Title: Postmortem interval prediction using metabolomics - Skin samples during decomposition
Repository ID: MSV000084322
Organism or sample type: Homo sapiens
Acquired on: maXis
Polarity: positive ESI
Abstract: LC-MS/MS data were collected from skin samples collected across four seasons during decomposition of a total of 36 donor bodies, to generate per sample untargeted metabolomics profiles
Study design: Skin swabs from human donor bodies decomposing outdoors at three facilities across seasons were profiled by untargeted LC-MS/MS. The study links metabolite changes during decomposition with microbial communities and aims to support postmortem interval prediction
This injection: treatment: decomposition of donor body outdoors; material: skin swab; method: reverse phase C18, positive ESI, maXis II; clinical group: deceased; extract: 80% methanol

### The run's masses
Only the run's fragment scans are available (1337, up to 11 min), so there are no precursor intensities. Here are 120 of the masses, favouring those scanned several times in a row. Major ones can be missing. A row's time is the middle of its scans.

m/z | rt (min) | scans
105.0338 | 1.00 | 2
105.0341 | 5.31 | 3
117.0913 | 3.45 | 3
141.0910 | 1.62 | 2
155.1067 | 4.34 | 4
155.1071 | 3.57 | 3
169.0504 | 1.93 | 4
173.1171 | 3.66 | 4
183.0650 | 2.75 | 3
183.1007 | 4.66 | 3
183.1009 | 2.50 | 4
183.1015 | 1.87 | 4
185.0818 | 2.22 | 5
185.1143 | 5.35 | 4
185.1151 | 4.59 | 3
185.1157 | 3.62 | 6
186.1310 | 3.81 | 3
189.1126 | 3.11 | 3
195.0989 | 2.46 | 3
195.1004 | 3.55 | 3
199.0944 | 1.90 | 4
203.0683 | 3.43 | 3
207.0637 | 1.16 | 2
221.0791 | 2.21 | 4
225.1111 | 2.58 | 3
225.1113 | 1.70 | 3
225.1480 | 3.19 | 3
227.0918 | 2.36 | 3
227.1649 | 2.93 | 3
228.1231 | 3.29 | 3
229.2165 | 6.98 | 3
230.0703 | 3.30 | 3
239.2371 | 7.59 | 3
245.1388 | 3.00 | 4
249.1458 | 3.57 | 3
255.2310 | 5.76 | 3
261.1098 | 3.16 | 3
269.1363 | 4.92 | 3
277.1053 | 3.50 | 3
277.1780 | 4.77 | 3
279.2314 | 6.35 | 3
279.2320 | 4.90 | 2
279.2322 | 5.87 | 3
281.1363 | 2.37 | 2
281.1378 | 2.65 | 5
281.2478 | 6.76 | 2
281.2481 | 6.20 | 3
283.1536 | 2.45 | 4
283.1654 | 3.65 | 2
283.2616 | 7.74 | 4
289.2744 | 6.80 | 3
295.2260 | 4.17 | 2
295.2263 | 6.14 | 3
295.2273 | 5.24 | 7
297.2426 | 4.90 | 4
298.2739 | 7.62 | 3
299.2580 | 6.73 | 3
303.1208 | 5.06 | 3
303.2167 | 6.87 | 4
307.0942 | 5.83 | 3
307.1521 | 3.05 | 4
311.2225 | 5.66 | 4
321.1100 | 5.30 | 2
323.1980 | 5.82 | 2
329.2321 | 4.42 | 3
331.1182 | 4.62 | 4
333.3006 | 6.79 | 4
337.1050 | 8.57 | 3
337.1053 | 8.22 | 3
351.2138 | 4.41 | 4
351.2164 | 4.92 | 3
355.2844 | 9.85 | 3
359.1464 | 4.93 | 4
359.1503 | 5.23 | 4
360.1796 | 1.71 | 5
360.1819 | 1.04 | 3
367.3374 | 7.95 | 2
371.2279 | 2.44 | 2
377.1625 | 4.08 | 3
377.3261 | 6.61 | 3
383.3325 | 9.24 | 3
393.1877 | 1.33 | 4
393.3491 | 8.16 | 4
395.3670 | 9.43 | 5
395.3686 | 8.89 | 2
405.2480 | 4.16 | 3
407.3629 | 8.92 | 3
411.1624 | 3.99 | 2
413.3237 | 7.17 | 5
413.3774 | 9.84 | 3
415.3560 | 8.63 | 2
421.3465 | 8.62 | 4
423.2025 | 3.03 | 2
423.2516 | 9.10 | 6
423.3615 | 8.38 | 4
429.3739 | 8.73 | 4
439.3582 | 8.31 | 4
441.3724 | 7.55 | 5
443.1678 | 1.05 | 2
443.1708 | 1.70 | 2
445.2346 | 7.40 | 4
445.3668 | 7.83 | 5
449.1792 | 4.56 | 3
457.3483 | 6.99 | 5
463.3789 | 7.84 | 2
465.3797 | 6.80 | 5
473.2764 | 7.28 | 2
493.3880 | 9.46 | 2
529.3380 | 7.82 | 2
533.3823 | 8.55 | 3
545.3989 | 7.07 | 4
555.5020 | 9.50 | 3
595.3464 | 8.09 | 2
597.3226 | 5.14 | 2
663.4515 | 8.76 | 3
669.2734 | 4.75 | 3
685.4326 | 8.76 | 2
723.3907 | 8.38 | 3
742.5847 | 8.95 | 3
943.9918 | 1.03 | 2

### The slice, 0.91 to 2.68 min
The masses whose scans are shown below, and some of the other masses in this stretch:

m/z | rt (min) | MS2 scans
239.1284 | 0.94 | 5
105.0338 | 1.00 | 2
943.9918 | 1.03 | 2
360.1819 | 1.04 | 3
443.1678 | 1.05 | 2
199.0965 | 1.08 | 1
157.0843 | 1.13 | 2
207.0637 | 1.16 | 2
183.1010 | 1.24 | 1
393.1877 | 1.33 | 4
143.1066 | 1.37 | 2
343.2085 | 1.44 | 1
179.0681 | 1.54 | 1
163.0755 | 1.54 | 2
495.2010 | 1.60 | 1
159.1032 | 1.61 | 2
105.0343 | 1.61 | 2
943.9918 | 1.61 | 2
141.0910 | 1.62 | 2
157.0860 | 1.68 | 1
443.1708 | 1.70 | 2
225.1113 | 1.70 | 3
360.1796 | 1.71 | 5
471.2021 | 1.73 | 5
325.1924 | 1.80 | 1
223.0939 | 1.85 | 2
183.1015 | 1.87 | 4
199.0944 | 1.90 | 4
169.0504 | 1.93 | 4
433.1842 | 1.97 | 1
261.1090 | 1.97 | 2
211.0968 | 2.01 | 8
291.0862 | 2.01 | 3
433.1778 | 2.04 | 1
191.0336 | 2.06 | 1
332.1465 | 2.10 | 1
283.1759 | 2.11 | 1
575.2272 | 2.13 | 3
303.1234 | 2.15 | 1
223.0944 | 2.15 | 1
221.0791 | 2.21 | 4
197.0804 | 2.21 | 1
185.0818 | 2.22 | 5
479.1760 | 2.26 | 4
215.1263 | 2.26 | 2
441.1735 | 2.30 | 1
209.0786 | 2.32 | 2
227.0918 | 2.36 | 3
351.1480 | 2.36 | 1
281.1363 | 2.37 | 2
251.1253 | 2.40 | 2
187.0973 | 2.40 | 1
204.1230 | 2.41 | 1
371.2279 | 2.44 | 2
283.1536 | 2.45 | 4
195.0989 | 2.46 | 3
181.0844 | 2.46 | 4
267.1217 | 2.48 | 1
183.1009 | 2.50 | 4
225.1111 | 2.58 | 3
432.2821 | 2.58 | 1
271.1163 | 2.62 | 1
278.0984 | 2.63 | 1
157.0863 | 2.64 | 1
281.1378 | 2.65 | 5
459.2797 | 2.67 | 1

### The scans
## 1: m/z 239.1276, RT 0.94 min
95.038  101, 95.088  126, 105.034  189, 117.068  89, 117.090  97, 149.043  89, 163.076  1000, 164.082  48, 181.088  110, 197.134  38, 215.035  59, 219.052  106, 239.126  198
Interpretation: Likely formula C13H18O4 ([M+H]+, ion C13H19O4+). Confidence 0.95. Likely class: Benzene and substituted derivatives.
Peak formulas, by exact mass:
105.034 C7H5O+
117.090 C6H13O2+
163.076 C10H11O2+
181.088 C10H13O3+
239.126 precursor

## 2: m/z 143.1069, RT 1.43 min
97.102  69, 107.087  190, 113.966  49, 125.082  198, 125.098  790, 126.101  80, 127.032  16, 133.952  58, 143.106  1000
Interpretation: Likely formula C8H14O2 ([M+H]+, ion C8H15O2+). Confidence 0.94. Likely class: Lactones.
Peak formulas, by exact mass:
97.102 C7H13+
107.087 C8H11+
125.098 C8H13O+
143.106 precursor
Chance of each structure for C8H14O2 [M+H]+:
CCCC1CCCC(=O)O1: 0.20
gamma-Octanolactone, CCCCC1CCC(=O)O1: 0.12
something else: 0.68

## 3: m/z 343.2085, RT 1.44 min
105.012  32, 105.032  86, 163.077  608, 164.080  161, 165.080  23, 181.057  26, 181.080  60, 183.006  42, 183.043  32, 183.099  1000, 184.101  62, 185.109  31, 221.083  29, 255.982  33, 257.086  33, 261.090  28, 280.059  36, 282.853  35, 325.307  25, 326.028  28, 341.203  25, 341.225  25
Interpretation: Composition C16H32NaO6+; not identified further. Confidence 0.97.
Peak formulas, by exact mass:
163.077 C10H11O2+
183.099 C8H16NaO3+

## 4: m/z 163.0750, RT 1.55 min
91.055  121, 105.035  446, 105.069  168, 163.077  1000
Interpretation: Likely formula C10H10O2 ([M+H]+, ion C10H11O2+). Confidence 0.90.
Peak formulas, by exact mass:
91.055 C7H7+
105.035 C7H5O+
105.069 C8H9+
163.077 precursor
Chance of each structure for C10H10O2 [M+H]+:
1-(7-methoxycyclohepta-1,3,4,6-tetraen-1-yl)ethanone, COC1=CC=C=CC=C1C(C)=O: 0.26
Benzoylacetone, CC(=O)CC(=O)c1ccccc1: 0.17
2-hydroxy-3-(2-methylphenyl)prop-2-enal, Cc1ccccc1C=C(O)C=O: 0.17
Allyl benzoate, C=CCOC(=O)c1ccccc1: 0.08
4-phenyl-1,6-dioxaspiro[2.3]hexane, c1ccc(C2COC23CO3)cc1: 0.06
something else: 0.26

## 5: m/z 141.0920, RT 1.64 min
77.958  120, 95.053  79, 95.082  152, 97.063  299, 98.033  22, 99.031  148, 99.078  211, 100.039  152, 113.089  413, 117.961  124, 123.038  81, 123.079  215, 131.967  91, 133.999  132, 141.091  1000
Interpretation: Composition C8H13O2+; not identified further. This scan alone may not settle the call.

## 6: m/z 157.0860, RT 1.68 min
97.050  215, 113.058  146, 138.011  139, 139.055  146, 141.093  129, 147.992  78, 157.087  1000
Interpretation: Tentative composition C8H13O3+. This scan alone may not settle the call.

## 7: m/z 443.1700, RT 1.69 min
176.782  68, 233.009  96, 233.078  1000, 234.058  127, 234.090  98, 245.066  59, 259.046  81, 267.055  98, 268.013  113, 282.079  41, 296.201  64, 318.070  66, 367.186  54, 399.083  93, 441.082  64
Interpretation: Tentative composition C22H28NaO8+. This scan alone may not settle the call. Confidence 0.79.
Peak formulas, by exact mass:
233.078 C11H14NaO4+
245.066 C10H13O7+
259.046 C10H11O8+

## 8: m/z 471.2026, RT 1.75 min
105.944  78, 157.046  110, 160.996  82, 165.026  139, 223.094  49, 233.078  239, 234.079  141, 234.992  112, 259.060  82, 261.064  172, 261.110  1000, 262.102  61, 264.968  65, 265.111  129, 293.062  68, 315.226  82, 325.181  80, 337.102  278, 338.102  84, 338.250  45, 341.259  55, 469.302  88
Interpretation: Tentative composition C24H32NaO8+. This scan alone may not settle the call. Confidence 0.69.
Peak formulas, by exact mass:
157.046 C5H10NaO4+
223.094 C10H16NaO4+
233.078 C11H14NaO4+
261.064 C10H13O8+
325.181 C21H25O3+
337.102 C18H18NaO5+

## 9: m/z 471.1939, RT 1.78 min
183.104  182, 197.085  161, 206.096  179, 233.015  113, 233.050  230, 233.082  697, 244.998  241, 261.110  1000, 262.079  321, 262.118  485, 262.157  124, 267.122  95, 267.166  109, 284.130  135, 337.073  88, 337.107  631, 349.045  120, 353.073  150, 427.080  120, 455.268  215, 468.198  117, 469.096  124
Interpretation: Likely formula C24H32O8 ([M+Na]+, ion C24H32NaO8+). This scan alone may not settle the call. Confidence 0.74.
Peak formulas, by exact mass:
233.082 C13H13O4+
337.107 C18H18NaO5+

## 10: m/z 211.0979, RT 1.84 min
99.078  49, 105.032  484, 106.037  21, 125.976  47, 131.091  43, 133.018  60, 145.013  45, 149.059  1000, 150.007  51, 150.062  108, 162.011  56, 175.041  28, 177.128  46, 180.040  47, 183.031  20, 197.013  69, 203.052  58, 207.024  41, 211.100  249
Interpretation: Likely 2-(2-Hydroxyethoxy)ethyl benzoate, O=C(OCCOCCO)c1ccccc1 (C11H14O4, [M+H]+). This scan alone may not settle the call. Confidence 0.74.
Peak formulas, by exact mass:
105.032 C7H5O+ benzoyl
149.059 C9H9O2+ (*CCOC(=O)c1ccccc1)
Chance of each structure for C11H14O4 [M+H]+:
2-(2-Hydroxyethoxy)ethyl benzoate, O=C(OCCOCCO)c1ccccc1: 0.74
something else: 0.26

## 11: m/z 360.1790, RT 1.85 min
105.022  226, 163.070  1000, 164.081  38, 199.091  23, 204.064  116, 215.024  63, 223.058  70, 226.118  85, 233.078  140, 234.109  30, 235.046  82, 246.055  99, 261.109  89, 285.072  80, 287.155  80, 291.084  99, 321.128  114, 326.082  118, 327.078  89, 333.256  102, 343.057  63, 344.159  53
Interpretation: Composition C20H26NO5+; not identified further. This scan alone may not settle the call. Much of the strong signal is not assigned to this ion.

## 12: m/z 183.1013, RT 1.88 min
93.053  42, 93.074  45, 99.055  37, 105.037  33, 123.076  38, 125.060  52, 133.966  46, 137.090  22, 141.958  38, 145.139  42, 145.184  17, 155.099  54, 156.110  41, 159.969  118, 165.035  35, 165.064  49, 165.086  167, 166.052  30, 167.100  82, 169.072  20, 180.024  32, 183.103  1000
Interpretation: Composition C10H15O3+; not identified further. This scan alone may not settle the call.

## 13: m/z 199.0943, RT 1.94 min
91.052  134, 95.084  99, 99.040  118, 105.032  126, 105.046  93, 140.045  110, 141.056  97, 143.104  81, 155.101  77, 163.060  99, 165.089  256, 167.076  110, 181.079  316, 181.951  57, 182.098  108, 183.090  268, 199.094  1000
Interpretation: Tentative composition C10H15O4+. This scan alone may not settle the call. Much of the strong signal is not assigned to this ion.

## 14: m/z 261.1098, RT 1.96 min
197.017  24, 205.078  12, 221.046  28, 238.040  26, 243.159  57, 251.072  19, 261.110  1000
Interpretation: Tentative composition C13H18NaO4+. Another ion of the same compound would help confirm this.

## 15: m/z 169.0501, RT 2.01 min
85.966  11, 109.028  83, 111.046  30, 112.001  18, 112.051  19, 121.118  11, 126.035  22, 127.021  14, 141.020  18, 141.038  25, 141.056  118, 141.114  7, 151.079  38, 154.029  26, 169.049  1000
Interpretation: Tentative composition C8H9O4+. Confidence 0.68.
Peak formulas, by exact mass:
109.028 C6H5O2+
141.020 C6H5O4+
141.056 C7H9O3+
169.049 precursor
Chance of each structure for C8H8O4 [M+H]+:
3-hydroxy-4-methoxy-6-oxocyclohexa-2,4-diene-1-carbaldehyde, COC1=CC(=O)C(C=O)C=C1O: 0.08
2-(3-methoxy-4-oxopyran-2-yl)acetaldehyde, COc1c(CC=O)occc1=O: 0.06
something else: 0.86

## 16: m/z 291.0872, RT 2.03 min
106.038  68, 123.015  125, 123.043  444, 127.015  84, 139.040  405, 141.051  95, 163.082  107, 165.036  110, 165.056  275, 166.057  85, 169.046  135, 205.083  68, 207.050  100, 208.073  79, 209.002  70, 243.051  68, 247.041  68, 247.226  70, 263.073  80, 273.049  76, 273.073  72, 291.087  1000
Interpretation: Likely formula C15H14O6 ([M+H]+, ion C15H15O6+).

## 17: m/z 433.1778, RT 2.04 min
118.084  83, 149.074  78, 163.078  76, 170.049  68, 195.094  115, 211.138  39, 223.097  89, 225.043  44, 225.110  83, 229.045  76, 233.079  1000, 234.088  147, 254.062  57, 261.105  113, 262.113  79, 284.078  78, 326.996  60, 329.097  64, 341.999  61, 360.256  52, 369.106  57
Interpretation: Candidate ion formulas, none certain: C22H29N2O5S+ 0.12. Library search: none.

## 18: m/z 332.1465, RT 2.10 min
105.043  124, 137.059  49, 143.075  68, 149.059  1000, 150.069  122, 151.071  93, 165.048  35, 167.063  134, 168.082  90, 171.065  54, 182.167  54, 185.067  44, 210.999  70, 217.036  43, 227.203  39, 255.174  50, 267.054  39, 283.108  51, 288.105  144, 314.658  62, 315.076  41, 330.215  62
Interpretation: Tentative composition C18H22NO5+. This scan alone may not settle the call. Confidence 0.81.
Peak formulas, by exact mass:
137.059 C8H9O2+
149.059 C9H9O2+
168.082 C12H10N+
171.065 C8H11O4+

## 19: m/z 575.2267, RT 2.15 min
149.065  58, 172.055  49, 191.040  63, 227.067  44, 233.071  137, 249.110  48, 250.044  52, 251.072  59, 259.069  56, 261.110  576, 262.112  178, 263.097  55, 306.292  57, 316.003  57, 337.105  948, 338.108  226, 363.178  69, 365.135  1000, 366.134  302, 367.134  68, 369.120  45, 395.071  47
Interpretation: Likely formula C31H36O9 ([M+Na]+, ion C31H36NaO9+). Confidence 0.76.
Peak formulas, by exact mass:
227.067 C12H12NaO3+
395.071 C19H16NaO8+

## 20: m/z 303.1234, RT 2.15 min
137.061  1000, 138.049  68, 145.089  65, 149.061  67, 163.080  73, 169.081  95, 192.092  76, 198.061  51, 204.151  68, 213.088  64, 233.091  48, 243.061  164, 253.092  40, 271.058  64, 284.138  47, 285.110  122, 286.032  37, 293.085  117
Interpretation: Likely formula C17H18O5 ([M+H]+, ion C17H19O5+). This scan alone may not settle the call. Confidence 0.78.
Peak formulas, by exact mass:
137.061 C8H9O2+
149.061 C9H9O2+
285.110 C17H17O4+

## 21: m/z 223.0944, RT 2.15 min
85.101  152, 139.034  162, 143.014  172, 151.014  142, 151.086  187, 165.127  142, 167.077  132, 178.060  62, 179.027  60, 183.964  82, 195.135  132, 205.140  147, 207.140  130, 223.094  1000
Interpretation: Tentative composition C12H15O4+. This scan alone may not settle the call.

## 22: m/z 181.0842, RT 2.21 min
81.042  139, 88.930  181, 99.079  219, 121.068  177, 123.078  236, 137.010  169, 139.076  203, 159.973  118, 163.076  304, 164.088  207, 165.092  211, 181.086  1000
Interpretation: Composition C10H13O3+; not identified further. This scan alone may not settle the call.

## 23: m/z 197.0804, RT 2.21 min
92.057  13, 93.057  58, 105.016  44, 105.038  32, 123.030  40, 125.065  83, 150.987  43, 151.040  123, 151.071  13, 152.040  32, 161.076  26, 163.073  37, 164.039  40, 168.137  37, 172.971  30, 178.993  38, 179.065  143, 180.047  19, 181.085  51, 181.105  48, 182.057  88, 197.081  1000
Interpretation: Tentative composition C10H13O4+.

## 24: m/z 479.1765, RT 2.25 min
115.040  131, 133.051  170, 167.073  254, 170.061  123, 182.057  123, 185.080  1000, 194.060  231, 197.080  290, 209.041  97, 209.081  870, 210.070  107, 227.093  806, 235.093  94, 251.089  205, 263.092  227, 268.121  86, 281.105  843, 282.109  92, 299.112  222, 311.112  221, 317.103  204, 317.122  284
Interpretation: Formula C20H30O13, ion [M+H]+. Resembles Kelampayoside A (COc1cc(OC2OC(COC3OCC(O)(CO)C3O)C(O)C(O)C2O)cc(OC)c1OC) but not peak for peak; possibly an isomer. Could also be 2-[(3,4,5-trihydroxyoxan-2-yl)oxymethyl]-6-(3,4,5-trimethoxyphenoxy)oxane-3,4,5-triol (COc1cc(OC2OC(COC3OCC(O)C(O)C3O)C(O)C(O)C2O)cc(OC)c1OC).
Peak formulas, by exact mass:
115.040 C5H7O3+
133.051 C5H9O4+
185.080 C9H13O4+
197.080 C10H13O4+
209.081 C11H13O4+
227.093 C11H15O5+
251.089 C13H15O5+
263.092 C14H15O5+
281.105 C14H17O6+
299.112 C14H19O7+
311.112 C15H19O7+

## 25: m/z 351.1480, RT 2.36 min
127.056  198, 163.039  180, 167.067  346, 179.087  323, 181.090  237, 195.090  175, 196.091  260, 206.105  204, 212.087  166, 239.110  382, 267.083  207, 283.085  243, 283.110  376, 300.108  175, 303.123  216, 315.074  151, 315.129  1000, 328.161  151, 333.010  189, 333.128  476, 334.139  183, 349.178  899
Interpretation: Precursor loses 2 H2O to 315.129, C5H8 to 283.085. Formula: undetermined. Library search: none.

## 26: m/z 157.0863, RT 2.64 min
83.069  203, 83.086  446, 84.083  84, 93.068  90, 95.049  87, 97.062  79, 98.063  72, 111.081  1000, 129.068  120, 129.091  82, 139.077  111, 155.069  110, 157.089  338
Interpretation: Composition C8H13O3+; not identified further. Confidence 1.00.
Peak formulas, by exact mass:
83.086 C6H11+
95.049 C6H7O+
111.081 C7H11O+
129.091 C7H13O2+
139.077 C8H11O2+

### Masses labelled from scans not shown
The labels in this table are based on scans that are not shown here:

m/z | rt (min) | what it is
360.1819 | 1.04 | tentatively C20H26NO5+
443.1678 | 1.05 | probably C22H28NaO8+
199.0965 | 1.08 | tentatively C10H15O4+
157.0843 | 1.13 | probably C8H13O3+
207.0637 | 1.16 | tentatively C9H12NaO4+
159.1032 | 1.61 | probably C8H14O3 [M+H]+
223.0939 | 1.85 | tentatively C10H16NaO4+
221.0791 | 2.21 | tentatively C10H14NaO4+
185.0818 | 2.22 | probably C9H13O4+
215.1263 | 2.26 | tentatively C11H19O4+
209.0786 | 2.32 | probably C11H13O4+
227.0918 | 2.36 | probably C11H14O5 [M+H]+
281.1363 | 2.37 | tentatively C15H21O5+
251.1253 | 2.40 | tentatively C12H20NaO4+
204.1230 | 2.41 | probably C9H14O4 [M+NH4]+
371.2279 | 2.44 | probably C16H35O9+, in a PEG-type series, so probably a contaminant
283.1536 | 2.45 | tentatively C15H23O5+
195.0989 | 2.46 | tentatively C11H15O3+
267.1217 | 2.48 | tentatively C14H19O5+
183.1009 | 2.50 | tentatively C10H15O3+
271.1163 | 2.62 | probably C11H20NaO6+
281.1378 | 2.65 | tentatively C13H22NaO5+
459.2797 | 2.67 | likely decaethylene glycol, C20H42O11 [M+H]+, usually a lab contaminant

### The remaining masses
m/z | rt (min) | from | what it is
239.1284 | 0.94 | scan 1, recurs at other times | probably C13H18O4 [M+H]+ (perhaps background, or a peak's tail)
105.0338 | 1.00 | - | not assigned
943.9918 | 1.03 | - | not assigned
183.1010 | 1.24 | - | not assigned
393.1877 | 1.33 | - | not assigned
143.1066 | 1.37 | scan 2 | probably C8H14O2 [M+H]+
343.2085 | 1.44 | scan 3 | C16H32NaO6+
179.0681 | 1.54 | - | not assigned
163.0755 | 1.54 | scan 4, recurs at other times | probably C10H10O2 [M+H]+ (perhaps background, or a peak's tail)
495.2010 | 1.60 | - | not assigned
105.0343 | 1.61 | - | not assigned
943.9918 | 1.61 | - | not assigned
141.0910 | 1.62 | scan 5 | probably C8H13O2+
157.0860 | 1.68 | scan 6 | tentatively C8H13O3+
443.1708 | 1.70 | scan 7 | tentatively C22H28NaO8+
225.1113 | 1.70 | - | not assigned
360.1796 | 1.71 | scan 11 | probably C20H26NO5+ (the spectrum may be mixed)
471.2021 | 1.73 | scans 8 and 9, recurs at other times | probably C24H32O8 [M+Na]+ (perhaps background, or a peak's tail)
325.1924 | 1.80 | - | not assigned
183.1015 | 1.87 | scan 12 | probably C10H15O3+
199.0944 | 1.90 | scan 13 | tentatively C10H15O4+ (the spectrum may be mixed)
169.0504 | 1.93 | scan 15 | tentatively C8H9O4+
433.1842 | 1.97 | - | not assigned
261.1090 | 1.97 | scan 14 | tentatively C13H18NaO4+
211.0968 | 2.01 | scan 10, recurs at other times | likely 2-(2-Hydroxyethoxy)ethyl benzoate, C11H14O4 [M+H]+, usually a lab contaminant (perhaps background, or a peak's tail)
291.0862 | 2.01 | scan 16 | probably C15H14O6 [M+H]+
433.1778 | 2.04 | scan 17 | not assigned
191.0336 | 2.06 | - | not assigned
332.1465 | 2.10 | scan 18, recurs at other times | tentatively C18H22NO5+ (perhaps background, or a peak's tail)
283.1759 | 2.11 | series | probably an ethoxylated polymer, in a series with steps of C2H4O
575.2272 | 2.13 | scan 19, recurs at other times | probably C31H36O9 [M+Na]+ (perhaps background, or a peak's tail)
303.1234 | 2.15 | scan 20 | probably C17H18O5 [M+H]+
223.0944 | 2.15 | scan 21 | tentatively C12H15O4+
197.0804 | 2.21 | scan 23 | tentatively C10H13O4+
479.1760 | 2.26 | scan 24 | tentatively Kelampayoside A or an isomer, C20H30O13 [M+H]+
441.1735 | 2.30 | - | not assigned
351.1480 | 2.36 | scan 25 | not assigned
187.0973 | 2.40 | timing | probably [M+H]+ of the molecule that gives 204.1230 (C9H14O4)
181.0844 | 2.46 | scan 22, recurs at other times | probably C10H13O3+ (perhaps background, or a peak's tail)
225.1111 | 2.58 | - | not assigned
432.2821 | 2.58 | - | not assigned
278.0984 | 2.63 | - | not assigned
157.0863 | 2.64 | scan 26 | C8H13O3+

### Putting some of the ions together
- At 2.41 min, 2 masses probably come from one molecule, C9H14O4: 204.1230 [M+NH4]+ and 187.0973 [M+H]+.